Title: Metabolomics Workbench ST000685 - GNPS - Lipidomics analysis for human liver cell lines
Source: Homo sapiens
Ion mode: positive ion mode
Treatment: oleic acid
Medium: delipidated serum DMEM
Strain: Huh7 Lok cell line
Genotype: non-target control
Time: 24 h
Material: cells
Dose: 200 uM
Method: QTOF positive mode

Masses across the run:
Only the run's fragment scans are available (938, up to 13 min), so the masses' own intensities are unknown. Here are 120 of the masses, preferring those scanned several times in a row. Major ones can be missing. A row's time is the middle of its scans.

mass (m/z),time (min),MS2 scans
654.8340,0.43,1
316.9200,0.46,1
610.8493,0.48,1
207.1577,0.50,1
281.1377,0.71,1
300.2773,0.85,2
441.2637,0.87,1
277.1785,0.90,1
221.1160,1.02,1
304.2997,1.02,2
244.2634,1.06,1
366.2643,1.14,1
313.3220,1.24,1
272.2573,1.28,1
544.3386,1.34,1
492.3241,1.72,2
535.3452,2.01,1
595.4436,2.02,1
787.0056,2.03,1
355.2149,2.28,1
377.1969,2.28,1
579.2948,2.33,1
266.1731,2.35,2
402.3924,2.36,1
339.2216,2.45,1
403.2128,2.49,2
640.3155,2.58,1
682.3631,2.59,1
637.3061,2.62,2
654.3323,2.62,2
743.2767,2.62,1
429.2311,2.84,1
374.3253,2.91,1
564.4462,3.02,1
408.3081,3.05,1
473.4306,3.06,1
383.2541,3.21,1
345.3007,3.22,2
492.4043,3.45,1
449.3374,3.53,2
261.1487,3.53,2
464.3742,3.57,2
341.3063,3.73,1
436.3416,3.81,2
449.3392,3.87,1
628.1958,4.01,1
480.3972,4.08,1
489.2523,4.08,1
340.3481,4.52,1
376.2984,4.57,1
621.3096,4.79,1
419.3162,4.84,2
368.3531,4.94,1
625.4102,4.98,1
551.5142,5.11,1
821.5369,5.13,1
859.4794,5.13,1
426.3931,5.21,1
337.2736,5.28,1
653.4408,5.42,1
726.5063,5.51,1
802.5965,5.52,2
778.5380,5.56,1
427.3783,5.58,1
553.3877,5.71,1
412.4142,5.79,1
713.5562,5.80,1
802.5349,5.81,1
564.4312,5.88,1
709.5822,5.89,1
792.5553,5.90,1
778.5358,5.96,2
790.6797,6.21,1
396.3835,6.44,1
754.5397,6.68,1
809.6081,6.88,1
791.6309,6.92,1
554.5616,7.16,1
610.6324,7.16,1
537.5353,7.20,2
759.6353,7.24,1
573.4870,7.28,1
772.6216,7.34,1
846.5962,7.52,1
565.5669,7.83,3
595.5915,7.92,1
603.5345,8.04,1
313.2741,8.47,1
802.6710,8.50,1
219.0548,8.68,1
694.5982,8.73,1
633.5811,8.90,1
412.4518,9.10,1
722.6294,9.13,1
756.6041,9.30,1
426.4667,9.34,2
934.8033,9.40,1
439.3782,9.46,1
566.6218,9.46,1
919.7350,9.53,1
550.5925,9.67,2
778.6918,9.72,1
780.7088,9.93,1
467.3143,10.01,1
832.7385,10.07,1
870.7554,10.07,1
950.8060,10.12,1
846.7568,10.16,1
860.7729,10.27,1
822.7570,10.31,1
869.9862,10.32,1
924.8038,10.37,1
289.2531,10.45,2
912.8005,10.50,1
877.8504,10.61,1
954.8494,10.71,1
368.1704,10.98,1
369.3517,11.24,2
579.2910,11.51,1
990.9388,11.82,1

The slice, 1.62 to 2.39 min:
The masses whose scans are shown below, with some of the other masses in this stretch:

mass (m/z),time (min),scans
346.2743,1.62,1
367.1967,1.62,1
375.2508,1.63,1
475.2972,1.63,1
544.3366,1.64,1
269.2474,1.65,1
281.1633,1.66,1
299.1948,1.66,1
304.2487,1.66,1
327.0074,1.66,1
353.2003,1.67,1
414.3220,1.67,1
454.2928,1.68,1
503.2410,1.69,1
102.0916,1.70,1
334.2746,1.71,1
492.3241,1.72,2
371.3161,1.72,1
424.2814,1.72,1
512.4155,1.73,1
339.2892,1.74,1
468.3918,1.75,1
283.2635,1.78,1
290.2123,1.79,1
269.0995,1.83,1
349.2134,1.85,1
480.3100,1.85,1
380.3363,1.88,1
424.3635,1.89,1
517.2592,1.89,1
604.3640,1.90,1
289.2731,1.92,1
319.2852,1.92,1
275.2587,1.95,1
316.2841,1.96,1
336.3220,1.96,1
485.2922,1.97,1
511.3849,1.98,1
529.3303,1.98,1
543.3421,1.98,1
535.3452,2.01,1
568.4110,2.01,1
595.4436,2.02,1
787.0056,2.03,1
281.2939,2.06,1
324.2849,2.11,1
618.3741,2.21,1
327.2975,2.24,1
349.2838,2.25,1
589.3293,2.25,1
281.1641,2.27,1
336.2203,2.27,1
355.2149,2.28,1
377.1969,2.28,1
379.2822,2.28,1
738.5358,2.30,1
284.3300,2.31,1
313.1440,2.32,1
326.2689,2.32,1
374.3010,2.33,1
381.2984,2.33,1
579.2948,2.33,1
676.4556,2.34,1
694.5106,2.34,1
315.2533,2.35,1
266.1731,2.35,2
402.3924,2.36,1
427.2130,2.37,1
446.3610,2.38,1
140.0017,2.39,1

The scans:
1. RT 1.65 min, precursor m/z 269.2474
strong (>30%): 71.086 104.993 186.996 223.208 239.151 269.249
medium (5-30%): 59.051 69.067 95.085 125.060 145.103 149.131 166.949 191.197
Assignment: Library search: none. Formula: undetermined. Low-mass fragments fit 95.085 C7H11+, 71.086 C5H11+.

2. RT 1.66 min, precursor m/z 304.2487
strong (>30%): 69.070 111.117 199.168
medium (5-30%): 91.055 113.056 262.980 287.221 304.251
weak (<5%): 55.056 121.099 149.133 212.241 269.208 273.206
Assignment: [M+NH4]+ of C16H30O4, probably 2,2,4-Trimethyl-1,3-pentadienol diisobutyrate, CC(C)C(=O)OCC(C)(C)C(OC(=O)C(C)C)C(C)C. Class: Carboxylic acids and derivatives.
Ranked candidates for C16H30O4 [M+NH4]+: 2,2,4-Trimethyl-1,3-pentadienol diisobutyrate, CC(C)C(=O)OCC(C)(C)C(OC(=O)C(C)C)C(C)C, p=0.88 | something else, p=0.12
Assigned peaks: 69.070 C5H9+ | 111.117 C8H15+ | 199.168 C12H23O2+ | 287.221 C16H31O4+

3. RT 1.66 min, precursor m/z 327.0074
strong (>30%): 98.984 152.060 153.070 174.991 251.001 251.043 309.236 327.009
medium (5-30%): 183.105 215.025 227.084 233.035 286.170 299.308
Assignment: Ion formula C9H19Cl3O4P+; adduct and structure open.

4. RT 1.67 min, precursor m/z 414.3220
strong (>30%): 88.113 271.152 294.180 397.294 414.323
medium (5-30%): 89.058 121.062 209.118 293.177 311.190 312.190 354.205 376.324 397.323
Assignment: Ion formula C23H44NO5+; adduct and structure open.
Assigned peaks: 271.152 C14H23O5+ | 312.190 C17H28O5+• | 397.294 C23H41O5+ | 414.323 precursor

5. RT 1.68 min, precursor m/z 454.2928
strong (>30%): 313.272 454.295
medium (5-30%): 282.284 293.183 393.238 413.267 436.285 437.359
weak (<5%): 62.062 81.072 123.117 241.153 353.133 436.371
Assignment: Level 3: LPE 16:0 | C21H44NO7P | [M+H]+.
Assigned peaks: 313.272 C19H37O3+ | 393.238 C19H38O6P+ | 413.267 C19H42O7P+ | 454.295 precursor

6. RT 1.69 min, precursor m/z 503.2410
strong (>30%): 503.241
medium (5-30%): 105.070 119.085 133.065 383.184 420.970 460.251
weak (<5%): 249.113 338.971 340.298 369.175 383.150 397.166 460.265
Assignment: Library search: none. Formula: undetermined. Low-mass fragments fit 119.085 C9H11+, 105.070 C8H9+.

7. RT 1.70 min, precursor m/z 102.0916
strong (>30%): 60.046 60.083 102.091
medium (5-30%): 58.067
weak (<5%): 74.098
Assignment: Best ion formula, uncertain: C5H12NO+.

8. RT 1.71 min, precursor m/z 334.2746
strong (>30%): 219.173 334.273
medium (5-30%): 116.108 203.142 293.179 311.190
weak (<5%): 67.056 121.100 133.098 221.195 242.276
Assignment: Ion formula C21H36NO2+; adduct and structure open.
Assigned peaks: 116.108 C6H14NO+ | 203.142 C14H19O+ | 219.173 C15H23O+ | 334.273 precursor

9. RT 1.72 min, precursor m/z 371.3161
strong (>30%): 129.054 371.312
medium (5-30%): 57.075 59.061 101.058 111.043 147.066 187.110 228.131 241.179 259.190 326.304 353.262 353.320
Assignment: Best ion formula, uncertain: C22H43O4+. This scan alone may not settle the call.
Assigned peaks: 111.043 C6H7O2+ | 129.054 C6H9O3+ | 147.066 C6H11O4+ | 241.179 C14H25O3+ | 259.190 C14H27O4+ | 371.312 precursor

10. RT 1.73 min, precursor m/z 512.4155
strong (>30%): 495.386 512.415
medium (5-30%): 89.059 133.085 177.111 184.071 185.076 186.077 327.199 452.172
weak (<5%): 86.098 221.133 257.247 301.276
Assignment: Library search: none. Formula: undetermined. Neutral losses: NH3 to 495.386. Low-mass fragments fit 89.059 C4H9O2+.

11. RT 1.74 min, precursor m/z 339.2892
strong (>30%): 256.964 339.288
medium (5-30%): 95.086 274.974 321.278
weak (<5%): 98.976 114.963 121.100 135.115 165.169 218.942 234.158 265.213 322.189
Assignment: Best ion formula, uncertain: C21H39O3+.

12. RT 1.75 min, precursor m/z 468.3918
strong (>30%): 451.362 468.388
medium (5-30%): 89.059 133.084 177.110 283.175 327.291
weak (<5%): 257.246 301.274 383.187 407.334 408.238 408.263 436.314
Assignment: Likely formula C24H50O7 ([M+NH4]+, ion C24H54NO7+). Class: Organooxygen compounds.
Ranked candidates for C24H50O7 [M+NH4]+: Hexaethylene glycol monododecyl ether, CCCCCCCCCCCCOCCOCCOCCOCCOCCOCCO, p=0.45 | CCCCCCCCCCC(C)OCCOCCOCCOCCOCCOCCO (in silico), p=0.04 | CCCCCCCC(CCCC)OCCOCCOCCOCCOCCOCCO, p=0.03 | something else, p=0.48
Assigned peaks: 257.246 C16H33O2+ | 283.175 C12H27O7+ | 451.362 C24H51O7+ | 468.388 precursor

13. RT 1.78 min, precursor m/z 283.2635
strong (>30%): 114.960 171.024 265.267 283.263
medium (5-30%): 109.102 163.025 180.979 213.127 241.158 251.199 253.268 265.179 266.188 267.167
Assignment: Best ion formula, uncertain: C18H35O2+.

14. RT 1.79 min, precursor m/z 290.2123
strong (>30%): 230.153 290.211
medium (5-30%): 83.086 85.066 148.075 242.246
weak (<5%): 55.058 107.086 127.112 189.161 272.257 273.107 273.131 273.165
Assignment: Ion formula C18H28NO2+; adduct and structure open.
Assigned peaks: 83.086 C6H11+ | 85.066 C5H9O+ | 127.112 C8H15O+ | 148.075 C9H10NO+ | 230.153 C15H20NO+ | 290.211 precursor

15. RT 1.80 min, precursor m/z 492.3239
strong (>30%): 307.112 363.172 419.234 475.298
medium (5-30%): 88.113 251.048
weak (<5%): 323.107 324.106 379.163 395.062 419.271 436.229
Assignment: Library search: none. Ranked ion formulas (unconfirmed): C27H46N3O3S+, score 0.31; C35H42NO+, score 0.13. Neutral losses: NH3 to 475.298. Low-mass fragments fit 88.113 C5H14N+.

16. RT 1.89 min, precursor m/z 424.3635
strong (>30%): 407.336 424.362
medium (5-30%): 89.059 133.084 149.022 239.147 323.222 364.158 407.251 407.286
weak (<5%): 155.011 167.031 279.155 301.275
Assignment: [M+NH4]+ of C22H46O6; probably Laureth-5, CCCCCCCCCCCCOCCOCCOCCOCCOCCO or a near isomer. Class: Organooxygen compounds. This scan alone may not settle the call.
Assigned peaks: 239.147 C10H23O6+ | 407.336 C22H47O6+ | 424.362 precursor

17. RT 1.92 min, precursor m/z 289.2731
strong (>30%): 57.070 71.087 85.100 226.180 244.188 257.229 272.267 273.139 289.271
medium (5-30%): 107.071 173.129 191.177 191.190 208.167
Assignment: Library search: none. Formula: undetermined. Low-mass fragments fit 107.071 C4H11O3+, 85.100 C6H13+, 57.070 C4H9+.

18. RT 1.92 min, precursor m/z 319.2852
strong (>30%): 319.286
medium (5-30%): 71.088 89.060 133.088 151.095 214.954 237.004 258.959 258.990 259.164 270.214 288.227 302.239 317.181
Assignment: Likely formula C18H38O4 ([M+H]+, ion C18H39O4+).

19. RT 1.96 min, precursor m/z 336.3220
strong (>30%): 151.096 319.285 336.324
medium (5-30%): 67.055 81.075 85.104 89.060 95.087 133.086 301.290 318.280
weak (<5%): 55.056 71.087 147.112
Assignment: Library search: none. Formula: undetermined. Low-mass fragments fit 89.060 C4H9O2+, 67.055 C5H7+. Possible markers: 89.060 (polyethylene glycol unit).

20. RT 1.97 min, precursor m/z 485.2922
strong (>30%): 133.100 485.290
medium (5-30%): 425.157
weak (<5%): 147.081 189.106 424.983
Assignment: [M+H]+ of C29H40O6, probably CCCc1ccc(C2OC(C(O)CO)C3OC(c4ccc(CCC)cc4)OC(CCC)C3O2)cc1. Class: Benzene and substituted derivatives.
Ranked candidates for C29H40O6 [M+H]+: CCCc1ccc(C2OC(C(O)CO)C3OC(c4ccc(CCC)cc4)OC(CCC)C3O2)cc1, p=0.70 | something else, p=0.30
Assigned peaks: 133.100 C10H13+ | 485.290 precursor

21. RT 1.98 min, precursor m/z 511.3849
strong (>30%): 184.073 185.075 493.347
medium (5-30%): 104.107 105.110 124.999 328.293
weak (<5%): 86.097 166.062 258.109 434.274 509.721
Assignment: Likely formula C25H52NO6P ([M+NH4]+, ion C25H56N2O6P+).
Assigned peaks: 104.107 C5H14NO+ | 124.999 C2H6O4P+ | 184.073 C5H15NO4P+

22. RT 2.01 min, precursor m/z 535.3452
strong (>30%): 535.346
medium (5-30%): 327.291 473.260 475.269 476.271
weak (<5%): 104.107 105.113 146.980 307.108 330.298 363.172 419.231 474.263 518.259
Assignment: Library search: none. Formula: undetermined. Neutral losses: C3H9N to 476.271. Low-mass fragments fit 104.107 C5H14NO+.

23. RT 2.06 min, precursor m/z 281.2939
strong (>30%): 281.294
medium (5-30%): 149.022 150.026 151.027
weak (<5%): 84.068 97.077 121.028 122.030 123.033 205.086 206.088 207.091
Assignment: Best ion formula, uncertain: C18H37N2+.

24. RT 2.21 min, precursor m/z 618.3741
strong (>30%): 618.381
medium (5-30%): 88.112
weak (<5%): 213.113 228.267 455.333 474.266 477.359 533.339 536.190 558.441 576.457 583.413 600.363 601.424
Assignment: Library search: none. Ranked ion formulas (unconfirmed): C31H57NO9P+, score 0.88. If right, neutral C31H56NO9P, [M+H]+. If C31H57NO9P+: fragments: 600.363 C31H55NO8P+, 455.333 C26H47O6+, 228.267 C15H34N+, 88.112 C5H14N+.

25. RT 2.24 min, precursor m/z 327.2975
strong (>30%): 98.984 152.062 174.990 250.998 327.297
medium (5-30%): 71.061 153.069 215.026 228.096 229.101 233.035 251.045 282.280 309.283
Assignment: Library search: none. Formula: undetermined. Low-mass fragments fit 71.061 C3H7N2+.

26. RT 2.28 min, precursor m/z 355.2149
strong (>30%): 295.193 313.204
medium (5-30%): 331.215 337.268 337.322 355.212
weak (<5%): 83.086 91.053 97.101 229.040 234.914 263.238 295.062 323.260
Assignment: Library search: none. Formula: undetermined. Neutral losses: C2H2O to 313.204, C2H4O2 to 295.193.

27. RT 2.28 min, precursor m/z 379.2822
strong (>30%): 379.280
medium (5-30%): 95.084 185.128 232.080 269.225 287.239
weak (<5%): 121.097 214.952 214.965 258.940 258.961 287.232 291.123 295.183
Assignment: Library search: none. Formula: undetermined.

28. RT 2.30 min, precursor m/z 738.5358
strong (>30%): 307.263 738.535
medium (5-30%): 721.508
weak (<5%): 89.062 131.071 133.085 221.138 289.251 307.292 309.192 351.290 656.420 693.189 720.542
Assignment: Best ion formula, uncertain: C36H77NNaO12+. This ion alone may not settle the call.
Assigned peaks: 133.085 C6H13O3+ | 221.138 C10H21O5+ | 307.263 C20H35O2+ | 721.508 C36H74NaO12+ | 738.535 precursor

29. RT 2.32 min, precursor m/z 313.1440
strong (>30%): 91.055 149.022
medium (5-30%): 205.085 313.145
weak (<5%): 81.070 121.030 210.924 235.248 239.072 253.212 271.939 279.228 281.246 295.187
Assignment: Tentatively Benzyl butyl phthalate, CCCCOC(=O)c1ccccc1C(=O)OCc1ccccc1 or a related isomer (C19H20O4, [M+H]+). Class: Benzene and substituted derivatives.
Assigned peaks: 91.055 C7H7+ | 149.022 C8H5O3+ | 205.085 C12H13O3+ | 313.145 precursor

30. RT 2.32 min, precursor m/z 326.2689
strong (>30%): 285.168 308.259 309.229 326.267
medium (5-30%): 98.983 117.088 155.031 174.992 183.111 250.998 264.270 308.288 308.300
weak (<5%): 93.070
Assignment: Best ion formula, uncertain: C19H36NO3+.

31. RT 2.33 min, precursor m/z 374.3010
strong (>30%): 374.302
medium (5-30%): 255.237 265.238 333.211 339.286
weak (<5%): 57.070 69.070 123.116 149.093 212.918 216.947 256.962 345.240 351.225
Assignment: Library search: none. Formula: undetermined. Low-mass fragments fit 123.116 C9H15+, 69.070 C5H9+, 57.070 C4H9+.

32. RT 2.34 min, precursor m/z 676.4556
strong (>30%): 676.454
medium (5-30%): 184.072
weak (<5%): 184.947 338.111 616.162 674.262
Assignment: Likely formula C35H66NO9P ([M+H]+, ion C35H67NO9P+). Class: Glycerophospholipids. This scan alone may not settle the call.
Assigned peaks: 184.072 C5H15NO4P+ | 676.454 precursor

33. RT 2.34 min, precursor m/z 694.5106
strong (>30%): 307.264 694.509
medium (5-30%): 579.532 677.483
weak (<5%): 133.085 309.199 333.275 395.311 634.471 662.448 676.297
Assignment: Best ion formula, uncertain: C36H72NO11+.
Ranked candidates for C36H68O11 [M+NH4]+: CCCCCC=CCC=CCCCCCCCC(=O)OCCOCCOCCOCCOCCOCCOCCOCCOCCO (in silico), p=0.20 | something else, p=0.80
Assigned peaks: 133.085 C6H13O3+ | 307.264 C20H35O2+ | 333.275 C22H37O2+ | 677.483 C36H69O11+ | 694.509 precursor

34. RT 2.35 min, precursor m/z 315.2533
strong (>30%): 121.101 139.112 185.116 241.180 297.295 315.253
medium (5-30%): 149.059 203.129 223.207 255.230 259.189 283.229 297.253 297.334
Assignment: Tentatively Dibutyl sebacate, CCCCOC(=O)CCCCCCCCC(=O)OCCCC (C18H34O4, [M+H]+). Class: Fatty Acyls.
Ranked candidates for C18H34O4 [M+H]+: Dibutyl sebacate, CCCCOC(=O)CCCCCCCCC(=O)OCCCC, p=0.58 | 10-octoxy-10-oxodecanoic acid, CCCCCCCCOC(=O)CCCCCCCCC(=O)O, p=0.04 | something else, p=0.38
Assigned peaks: 121.101 C9H13+ | 139.112 C9H15O+ | 185.116 C10H17O3+ | 241.180 C14H25O3+ | 255.230 C16H31O2+ | 259.189 C14H27O4+ | 315.253 precursor

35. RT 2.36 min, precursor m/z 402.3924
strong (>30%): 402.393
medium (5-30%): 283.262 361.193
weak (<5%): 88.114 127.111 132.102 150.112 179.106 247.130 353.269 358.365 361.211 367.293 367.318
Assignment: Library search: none. Formula: undetermined. Low-mass fragments fit 150.112 C6H16NO3+, 132.102 C6H14NO2+.

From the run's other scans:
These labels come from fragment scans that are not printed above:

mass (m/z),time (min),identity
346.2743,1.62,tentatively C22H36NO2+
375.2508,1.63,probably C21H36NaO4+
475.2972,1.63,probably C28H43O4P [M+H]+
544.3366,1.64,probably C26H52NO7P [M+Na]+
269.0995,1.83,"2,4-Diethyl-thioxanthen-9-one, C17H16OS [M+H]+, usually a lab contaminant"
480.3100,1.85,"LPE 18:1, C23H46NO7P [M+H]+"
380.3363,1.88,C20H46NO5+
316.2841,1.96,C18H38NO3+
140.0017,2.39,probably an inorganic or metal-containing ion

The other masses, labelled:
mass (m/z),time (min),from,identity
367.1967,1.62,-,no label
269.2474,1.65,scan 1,no label
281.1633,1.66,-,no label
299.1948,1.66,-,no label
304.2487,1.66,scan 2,"likely 2,2,4-Trimethyl-1,3-pentadienol diisobutyrate, C16H30O4 [M+NH4]+, usually a lab contaminant"
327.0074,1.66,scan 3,probably C9H19Cl3O4P+
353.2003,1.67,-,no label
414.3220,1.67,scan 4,"C23H44NO5+, in a PEG-type series, so probably a contaminant"
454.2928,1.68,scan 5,"LPE 16:0, C21H44NO7P [M+H]+"
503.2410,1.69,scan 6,no label
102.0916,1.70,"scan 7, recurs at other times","tentatively C5H12NO+ (perhaps background, or a peak's tail)"
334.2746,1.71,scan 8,C21H36NO2+
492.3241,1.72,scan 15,no label
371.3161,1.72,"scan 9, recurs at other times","tentatively C22H43O4+ (perhaps background, or a peak's tail)"
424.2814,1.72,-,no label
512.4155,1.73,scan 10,no label
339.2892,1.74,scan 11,tentatively C21H39O3+
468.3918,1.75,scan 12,probably C24H50O7 [M+NH4]+
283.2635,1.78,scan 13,tentatively C18H35O2+
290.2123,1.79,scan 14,C18H28NO2+
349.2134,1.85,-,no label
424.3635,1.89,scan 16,"likely Laureth-5 or an isomer, C22H46O6 [M+NH4]+, usually a lab contaminant"
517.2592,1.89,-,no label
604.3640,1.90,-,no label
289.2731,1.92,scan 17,no label
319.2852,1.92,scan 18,probably C18H38O4 [M+H]+
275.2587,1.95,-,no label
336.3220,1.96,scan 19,no label
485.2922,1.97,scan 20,"likely CCCc1ccc(C2OC(C(O)CO)C3OC(c4ccc(CCC)cc4)OC(CCC)C3O2)cc1, C29H40O6 [M+H]+"
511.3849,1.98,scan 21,probably C25H52NO6P [M+NH4]+
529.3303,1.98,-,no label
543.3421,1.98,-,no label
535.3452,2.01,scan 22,no label
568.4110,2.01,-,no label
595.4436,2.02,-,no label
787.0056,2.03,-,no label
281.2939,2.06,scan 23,tentatively C18H37N2+
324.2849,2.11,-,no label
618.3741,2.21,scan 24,no label
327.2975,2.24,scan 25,no label
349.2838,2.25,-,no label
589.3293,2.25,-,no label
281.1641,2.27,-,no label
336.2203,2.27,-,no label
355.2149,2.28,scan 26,no label
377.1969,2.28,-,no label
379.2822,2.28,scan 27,no label
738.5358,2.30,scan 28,tentatively C36H77NNaO12+
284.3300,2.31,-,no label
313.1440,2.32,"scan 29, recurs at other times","tentatively Benzyl butyl phthalate or an isomer, C19H20O4 [M+H]+, usually a lab contaminant (perhaps background, or a peak's tail)"
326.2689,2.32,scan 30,tentatively C19H36NO3+
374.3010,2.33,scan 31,no label
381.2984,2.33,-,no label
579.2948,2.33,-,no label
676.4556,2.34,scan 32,probably C35H66NO9P [M+H]+
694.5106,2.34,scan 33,tentatively C36H72NO11+
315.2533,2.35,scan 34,"tentatively Dibutyl sebacate, C18H34O4 [M+H]+, usually a lab contaminant"
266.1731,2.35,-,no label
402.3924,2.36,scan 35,no label
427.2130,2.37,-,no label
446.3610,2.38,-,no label